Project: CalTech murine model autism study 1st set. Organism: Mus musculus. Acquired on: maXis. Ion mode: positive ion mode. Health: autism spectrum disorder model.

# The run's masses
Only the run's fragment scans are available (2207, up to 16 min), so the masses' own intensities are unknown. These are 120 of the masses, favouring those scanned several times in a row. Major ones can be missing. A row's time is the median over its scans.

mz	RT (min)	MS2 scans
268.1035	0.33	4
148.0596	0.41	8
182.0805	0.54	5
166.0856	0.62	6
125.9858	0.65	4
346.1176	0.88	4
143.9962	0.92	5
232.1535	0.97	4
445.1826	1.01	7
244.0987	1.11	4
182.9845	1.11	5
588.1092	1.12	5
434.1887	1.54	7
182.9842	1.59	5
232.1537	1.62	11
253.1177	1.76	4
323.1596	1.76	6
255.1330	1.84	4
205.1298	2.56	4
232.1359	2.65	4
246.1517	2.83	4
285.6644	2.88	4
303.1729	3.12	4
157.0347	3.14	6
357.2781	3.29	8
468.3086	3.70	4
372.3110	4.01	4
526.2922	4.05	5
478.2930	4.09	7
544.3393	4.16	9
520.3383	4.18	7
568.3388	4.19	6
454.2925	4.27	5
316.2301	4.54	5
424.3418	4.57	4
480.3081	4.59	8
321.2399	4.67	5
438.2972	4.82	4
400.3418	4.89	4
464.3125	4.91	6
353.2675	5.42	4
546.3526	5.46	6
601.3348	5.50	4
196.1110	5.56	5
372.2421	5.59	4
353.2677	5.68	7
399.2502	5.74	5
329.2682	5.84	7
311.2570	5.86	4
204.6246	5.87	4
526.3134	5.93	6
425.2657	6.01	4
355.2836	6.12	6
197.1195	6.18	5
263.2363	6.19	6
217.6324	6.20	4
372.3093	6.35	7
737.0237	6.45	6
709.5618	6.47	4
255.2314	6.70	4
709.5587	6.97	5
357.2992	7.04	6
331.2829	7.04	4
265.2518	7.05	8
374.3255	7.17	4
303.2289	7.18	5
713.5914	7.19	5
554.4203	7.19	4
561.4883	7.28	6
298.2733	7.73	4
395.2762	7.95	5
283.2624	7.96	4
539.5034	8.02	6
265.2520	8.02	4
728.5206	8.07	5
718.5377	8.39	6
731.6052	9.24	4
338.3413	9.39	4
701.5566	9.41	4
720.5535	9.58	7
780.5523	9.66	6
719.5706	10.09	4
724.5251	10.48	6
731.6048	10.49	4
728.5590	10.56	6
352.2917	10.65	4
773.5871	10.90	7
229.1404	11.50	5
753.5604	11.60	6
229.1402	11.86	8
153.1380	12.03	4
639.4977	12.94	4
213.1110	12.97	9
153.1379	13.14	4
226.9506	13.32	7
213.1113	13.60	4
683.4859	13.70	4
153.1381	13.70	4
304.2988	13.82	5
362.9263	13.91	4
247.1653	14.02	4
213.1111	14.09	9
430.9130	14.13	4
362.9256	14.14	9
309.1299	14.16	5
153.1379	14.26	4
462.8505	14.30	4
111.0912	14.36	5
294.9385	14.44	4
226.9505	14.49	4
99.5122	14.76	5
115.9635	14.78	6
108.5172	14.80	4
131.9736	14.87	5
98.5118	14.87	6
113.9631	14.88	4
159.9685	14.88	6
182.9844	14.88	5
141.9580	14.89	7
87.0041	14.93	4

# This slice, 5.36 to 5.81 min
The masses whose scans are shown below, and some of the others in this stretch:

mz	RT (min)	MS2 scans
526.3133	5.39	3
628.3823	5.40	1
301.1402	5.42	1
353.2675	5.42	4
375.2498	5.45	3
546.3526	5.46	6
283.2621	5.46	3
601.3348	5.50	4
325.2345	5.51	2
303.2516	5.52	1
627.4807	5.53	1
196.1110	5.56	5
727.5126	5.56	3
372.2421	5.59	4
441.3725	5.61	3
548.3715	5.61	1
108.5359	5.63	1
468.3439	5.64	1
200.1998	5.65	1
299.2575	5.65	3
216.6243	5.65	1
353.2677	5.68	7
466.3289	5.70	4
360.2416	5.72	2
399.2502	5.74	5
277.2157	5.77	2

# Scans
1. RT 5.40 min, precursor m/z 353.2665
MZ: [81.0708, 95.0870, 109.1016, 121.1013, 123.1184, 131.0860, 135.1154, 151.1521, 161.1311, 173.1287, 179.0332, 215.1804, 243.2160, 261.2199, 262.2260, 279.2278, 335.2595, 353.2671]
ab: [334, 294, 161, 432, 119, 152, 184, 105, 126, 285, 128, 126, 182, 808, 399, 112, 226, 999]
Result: The ion is C21H37O4+. A better scan would help confirm this.

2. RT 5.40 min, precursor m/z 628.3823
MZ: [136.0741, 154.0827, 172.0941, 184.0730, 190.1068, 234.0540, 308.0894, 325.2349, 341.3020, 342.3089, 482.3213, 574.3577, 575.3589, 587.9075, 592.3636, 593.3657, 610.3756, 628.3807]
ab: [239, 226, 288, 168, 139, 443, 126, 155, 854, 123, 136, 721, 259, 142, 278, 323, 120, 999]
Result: Mass differences fit C6H10O4 to 482.3213. No formula scored well. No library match.

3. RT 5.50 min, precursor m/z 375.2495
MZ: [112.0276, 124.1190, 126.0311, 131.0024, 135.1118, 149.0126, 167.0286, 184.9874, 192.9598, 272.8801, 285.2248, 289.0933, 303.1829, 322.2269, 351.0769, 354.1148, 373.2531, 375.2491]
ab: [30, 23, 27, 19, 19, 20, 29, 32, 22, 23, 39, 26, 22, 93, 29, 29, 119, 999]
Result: The ion is C21H36NaO4+. Another ion of the same compound would help confirm this.

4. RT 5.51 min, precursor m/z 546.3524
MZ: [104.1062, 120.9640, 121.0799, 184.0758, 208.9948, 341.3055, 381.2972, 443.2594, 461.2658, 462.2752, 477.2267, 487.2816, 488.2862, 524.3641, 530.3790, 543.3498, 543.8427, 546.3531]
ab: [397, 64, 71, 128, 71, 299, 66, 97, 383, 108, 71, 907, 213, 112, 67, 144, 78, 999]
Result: The ion is C26H54NNaO7P+.

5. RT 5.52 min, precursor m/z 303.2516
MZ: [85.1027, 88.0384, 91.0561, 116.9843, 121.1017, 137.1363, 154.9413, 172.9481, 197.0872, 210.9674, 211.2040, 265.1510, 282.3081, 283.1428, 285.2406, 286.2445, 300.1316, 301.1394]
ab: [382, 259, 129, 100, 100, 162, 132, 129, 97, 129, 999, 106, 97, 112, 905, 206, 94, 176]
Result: A weak lead: MG 14:0, C17H34O4, [M+H]+.

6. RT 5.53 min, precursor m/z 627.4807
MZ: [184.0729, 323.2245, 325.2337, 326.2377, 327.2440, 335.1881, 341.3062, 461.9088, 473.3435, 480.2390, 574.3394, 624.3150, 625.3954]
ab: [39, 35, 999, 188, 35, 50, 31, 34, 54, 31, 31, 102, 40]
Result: Comes out with scan 5, and the two masses fit one molecule, C17H34O4, as [M+H]+ there and [2M+Na]+ here. A weak lead: MG 14:0, C17H34O4, [2M+Na]+. Another ion of the same compound would help confirm this. (p = 0.54)

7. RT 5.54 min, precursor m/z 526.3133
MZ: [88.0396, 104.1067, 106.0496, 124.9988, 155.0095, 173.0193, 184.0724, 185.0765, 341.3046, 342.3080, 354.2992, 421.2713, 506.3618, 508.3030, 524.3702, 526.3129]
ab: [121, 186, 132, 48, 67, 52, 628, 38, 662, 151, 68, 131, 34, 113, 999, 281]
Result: The ion is C24H49NO9P+. (p = 1.00).
Fragment ions:
88.0396 C3H6NO2+
104.1067 C5H14NO+
106.0496 C3H8NO3+
124.9988 C2H6O4P+
155.0095 C3H8O5P+
173.0193 C3H10O6P+
184.0724 C5H15NO4P+
341.3046 C21H41O3+ (loss of C3H8NO6P)
354.2992 C21H40NO3+ (loss of C3H9O6P)
421.2713 C21H42O6P+ (loss of C3H7NO3)
508.3030 C24H47NO8P+ (loss of H2O)
526.3129 C24H49NO9P+ (precursor)

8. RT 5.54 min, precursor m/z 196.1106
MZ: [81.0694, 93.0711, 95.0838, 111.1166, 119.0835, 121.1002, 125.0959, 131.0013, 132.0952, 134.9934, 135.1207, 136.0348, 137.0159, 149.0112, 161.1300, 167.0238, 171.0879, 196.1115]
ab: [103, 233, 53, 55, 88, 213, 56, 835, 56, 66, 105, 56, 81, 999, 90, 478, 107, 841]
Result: Fragments with one fitting formula: 121.1002 C9H13+, 81.0694 C6H9+. No formula scored well. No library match.

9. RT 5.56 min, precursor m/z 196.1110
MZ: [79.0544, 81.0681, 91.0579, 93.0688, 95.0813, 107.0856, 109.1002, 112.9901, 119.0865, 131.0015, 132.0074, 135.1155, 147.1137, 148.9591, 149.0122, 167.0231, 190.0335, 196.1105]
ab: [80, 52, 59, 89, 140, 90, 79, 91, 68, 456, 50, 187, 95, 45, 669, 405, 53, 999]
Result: Fragments with one fitting formula: 107.0856 C8H11+, 79.0544 C6H7+. No formula scored well. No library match.

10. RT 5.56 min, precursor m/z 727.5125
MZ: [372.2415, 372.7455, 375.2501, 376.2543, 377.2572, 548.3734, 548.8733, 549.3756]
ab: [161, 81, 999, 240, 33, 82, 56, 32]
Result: The ion is C42H72NaO8+. (p = 0.96)

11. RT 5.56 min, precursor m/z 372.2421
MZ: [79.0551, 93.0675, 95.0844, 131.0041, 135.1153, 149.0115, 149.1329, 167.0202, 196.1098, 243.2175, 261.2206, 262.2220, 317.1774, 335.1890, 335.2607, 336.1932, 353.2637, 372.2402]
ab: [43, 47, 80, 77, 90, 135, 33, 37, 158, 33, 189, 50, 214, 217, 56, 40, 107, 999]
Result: Fragments with one fitting formula: 149.1329 C11H17+. No formula scored well. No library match.

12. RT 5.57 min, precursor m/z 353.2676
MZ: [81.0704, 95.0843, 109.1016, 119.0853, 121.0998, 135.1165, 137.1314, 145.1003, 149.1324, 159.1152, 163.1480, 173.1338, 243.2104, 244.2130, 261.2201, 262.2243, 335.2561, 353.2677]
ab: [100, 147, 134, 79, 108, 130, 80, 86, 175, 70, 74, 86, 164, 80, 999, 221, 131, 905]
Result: The ion is C21H37O4+. (p = 1.00).
Fragment ions:
81.0704 C6H9+
95.0843 C7H11+
109.1016 C8H13+
119.0853 C9H11+
121.0998 C9H13+
135.1165 C10H15+
137.1314 C10H17+
145.1003 C11H13+
149.1324 C11H17+
159.1152 C12H15+
163.1480 C12H19+ (loss of C9H18O4)
243.2104 C18H27+
261.2201 C18H29O+ (loss of C3H8O3)
335.2561 C21H35O3+ (loss of H2O)
353.2677 C21H37O4+ (precursor)

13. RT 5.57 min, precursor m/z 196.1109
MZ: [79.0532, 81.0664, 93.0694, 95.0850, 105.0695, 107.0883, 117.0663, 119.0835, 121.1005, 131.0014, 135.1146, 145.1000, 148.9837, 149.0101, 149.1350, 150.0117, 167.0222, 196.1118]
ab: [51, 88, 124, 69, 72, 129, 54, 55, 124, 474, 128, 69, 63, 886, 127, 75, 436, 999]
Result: Fragments with one fitting formula: 121.1005 C9H13+, 105.0695 C8H9+, 95.0850 C7H11+, 93.0694 C7H9+. No formula scored well. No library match.

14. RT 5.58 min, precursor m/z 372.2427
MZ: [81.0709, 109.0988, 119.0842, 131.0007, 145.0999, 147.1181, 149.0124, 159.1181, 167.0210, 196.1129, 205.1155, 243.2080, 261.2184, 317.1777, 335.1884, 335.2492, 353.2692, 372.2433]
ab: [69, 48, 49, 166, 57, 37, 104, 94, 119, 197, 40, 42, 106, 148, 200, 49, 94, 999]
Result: No formula scored well. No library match.

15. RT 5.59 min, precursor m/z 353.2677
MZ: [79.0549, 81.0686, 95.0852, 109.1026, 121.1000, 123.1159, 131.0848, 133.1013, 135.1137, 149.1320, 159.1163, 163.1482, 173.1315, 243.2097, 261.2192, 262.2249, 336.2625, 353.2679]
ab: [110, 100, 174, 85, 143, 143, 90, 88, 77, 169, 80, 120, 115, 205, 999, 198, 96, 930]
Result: The ion is C21H37O4+. (p = 1.00).
Fragment ions:
79.0549 C6H7+
81.0686 C6H9+
95.0852 C7H11+
121.1000 C9H13+
123.1159 C9H15+
131.0848 C10H11+
133.1013 C10H13+
149.1320 C11H17+
159.1163 C12H15+
163.1482 C12H19+ (loss of C9H18O4)
173.1315 C13H17+
243.2097 C18H27+
261.2192 C18H29O+ (loss of C3H8O3)
353.2679 C21H37O4+ (precursor)

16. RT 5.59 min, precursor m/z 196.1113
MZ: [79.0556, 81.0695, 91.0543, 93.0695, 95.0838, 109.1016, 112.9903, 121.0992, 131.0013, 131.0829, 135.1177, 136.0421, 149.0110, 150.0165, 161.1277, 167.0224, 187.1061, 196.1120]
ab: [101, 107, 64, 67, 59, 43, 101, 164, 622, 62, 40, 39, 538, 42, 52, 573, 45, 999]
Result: Fragments with one fitting formula: 91.0543 C7H7+, 81.0695 C6H9+. No formula scored well. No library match.

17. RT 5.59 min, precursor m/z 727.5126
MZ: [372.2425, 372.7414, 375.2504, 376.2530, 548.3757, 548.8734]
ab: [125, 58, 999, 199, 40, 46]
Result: The ion is C42H72NaO8+. (p = 0.96)

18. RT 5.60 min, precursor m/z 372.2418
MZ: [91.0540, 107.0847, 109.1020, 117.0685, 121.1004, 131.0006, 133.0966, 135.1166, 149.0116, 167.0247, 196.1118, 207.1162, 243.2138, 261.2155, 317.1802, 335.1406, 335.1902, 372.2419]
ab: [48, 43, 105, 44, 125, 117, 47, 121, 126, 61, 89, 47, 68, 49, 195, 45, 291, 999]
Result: Fragments with one fitting formula: 135.1166 C10H15+, 121.1004 C9H13+, 107.0847 C8H11+, 91.0540 C7H7+. Possible markers: 91.0540 (benzyl or tropylium). No formula scored well. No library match.

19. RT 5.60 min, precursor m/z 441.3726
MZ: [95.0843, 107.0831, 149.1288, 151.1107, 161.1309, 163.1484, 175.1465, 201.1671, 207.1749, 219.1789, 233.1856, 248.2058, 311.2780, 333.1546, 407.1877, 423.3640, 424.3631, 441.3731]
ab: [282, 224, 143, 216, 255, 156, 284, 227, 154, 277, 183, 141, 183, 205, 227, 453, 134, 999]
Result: The ion is C30H49O2+.

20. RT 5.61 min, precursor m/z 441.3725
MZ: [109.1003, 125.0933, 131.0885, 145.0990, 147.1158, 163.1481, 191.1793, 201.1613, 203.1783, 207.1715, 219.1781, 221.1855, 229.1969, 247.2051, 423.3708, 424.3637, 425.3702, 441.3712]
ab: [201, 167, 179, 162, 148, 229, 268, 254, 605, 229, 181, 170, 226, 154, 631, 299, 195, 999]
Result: The ion is C30H49O2+.

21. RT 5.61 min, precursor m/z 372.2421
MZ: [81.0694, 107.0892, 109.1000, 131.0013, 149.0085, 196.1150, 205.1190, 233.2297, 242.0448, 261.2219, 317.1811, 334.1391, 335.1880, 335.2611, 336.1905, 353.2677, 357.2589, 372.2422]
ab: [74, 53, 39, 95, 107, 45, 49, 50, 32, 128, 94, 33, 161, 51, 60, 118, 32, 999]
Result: Fragments with one fitting formula: 81.0694 C6H9+. No formula scored well. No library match.

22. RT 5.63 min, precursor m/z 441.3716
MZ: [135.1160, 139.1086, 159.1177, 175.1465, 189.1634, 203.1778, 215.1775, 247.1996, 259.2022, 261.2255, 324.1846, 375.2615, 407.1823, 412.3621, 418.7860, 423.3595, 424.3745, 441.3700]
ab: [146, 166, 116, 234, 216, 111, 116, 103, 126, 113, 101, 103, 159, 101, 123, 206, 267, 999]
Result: The ion is C30H49O2+.

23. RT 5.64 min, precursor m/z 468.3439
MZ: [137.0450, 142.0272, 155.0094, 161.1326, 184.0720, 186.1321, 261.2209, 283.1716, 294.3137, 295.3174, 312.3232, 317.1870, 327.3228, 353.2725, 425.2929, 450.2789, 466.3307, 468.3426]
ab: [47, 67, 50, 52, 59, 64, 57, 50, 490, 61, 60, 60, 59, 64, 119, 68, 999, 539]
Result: The ion is C23H51NO6P+. A better scan would help confirm this.

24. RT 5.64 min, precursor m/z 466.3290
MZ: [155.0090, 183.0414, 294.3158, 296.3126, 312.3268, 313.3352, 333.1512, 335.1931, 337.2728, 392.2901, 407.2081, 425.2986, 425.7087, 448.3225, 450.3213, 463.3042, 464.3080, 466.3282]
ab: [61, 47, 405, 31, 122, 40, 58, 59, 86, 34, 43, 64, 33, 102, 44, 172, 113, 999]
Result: A weak lead: LPE O-18:1, C23H48NO6P, [M+H]+. (p = 0.58).
Fragment ions:
155.0090 C3H8O5P+
183.0414 C5H12O5P+
294.3158 C20H40N+ (loss of C3H9O6P)
312.3268 C20H42NO+ (loss of C3H7O5P)
337.2728 C21H37O3+
392.2901 C20H43NO4P+ (loss of C3H6O2)
425.2986 C21H46O6P+ (loss of C2H3N)
466.3282 C23H49NO6P+ (precursor)

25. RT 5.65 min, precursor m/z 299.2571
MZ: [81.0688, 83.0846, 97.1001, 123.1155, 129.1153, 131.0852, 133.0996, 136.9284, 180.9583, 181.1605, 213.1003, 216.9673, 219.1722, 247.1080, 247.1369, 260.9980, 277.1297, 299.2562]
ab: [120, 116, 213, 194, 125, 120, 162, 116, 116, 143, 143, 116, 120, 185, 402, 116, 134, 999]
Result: Best ion formula, uncertain: C18H35O3+.

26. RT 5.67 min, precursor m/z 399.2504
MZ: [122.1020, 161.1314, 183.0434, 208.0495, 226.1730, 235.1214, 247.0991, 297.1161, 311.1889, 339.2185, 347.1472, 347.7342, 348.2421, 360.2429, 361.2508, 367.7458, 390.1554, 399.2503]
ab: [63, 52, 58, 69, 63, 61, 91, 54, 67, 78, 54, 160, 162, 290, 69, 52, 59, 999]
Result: Best ion formula, uncertain: C23H36NaO4+. Another ion of the same compound would help confirm this.

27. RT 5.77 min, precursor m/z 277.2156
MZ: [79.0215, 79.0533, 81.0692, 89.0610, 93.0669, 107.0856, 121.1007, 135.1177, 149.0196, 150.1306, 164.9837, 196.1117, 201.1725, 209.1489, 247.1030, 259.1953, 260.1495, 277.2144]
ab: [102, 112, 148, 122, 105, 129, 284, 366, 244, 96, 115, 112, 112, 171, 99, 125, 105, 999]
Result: Best ion formula, uncertain: C18H29O2+.

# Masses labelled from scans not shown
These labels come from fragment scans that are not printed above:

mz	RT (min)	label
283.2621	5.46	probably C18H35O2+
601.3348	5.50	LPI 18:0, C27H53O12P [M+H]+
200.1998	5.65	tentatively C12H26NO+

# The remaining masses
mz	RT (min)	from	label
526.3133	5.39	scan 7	C24H49NO9P+
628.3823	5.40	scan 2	unassigned
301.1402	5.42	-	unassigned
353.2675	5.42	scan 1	probably C21H37O4+
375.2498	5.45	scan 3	probably C21H36NaO4+
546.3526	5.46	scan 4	probably C26H54NNaO7P+
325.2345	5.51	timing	probably [M+Na]+ of the molecule that gives 303.2516 (tentatively MG 14:0)
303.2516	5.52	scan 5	tentatively MG 14:0, C17H34O4 [M+H]+
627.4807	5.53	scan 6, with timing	probably [2M+Na]+ of the molecule that gives 303.2516 (tentatively MG 14:0)
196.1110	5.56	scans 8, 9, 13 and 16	unassigned
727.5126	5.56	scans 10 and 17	C42H72NaO8+
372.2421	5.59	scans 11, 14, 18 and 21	unassigned
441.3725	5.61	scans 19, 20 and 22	probably C30H49O2+
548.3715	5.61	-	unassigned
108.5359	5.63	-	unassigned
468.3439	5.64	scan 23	probably C23H51NO6P+
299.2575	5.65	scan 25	tentatively C18H35O3+
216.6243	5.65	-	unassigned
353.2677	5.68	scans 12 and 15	C21H37O4+
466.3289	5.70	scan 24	tentatively LPE O-18:1, C23H48NO6P [M+H]+
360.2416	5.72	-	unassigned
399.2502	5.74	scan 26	tentatively C23H36NaO4+
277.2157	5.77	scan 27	tentatively C18H29O2+

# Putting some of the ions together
- At 5.52 min, 3 masses probably come from one molecule, tentatively MG 14:0 (C17H34O4): 303.2516 [M+H]+, 325.2345 [M+Na]+ and 627.4807 [2M+Na]+.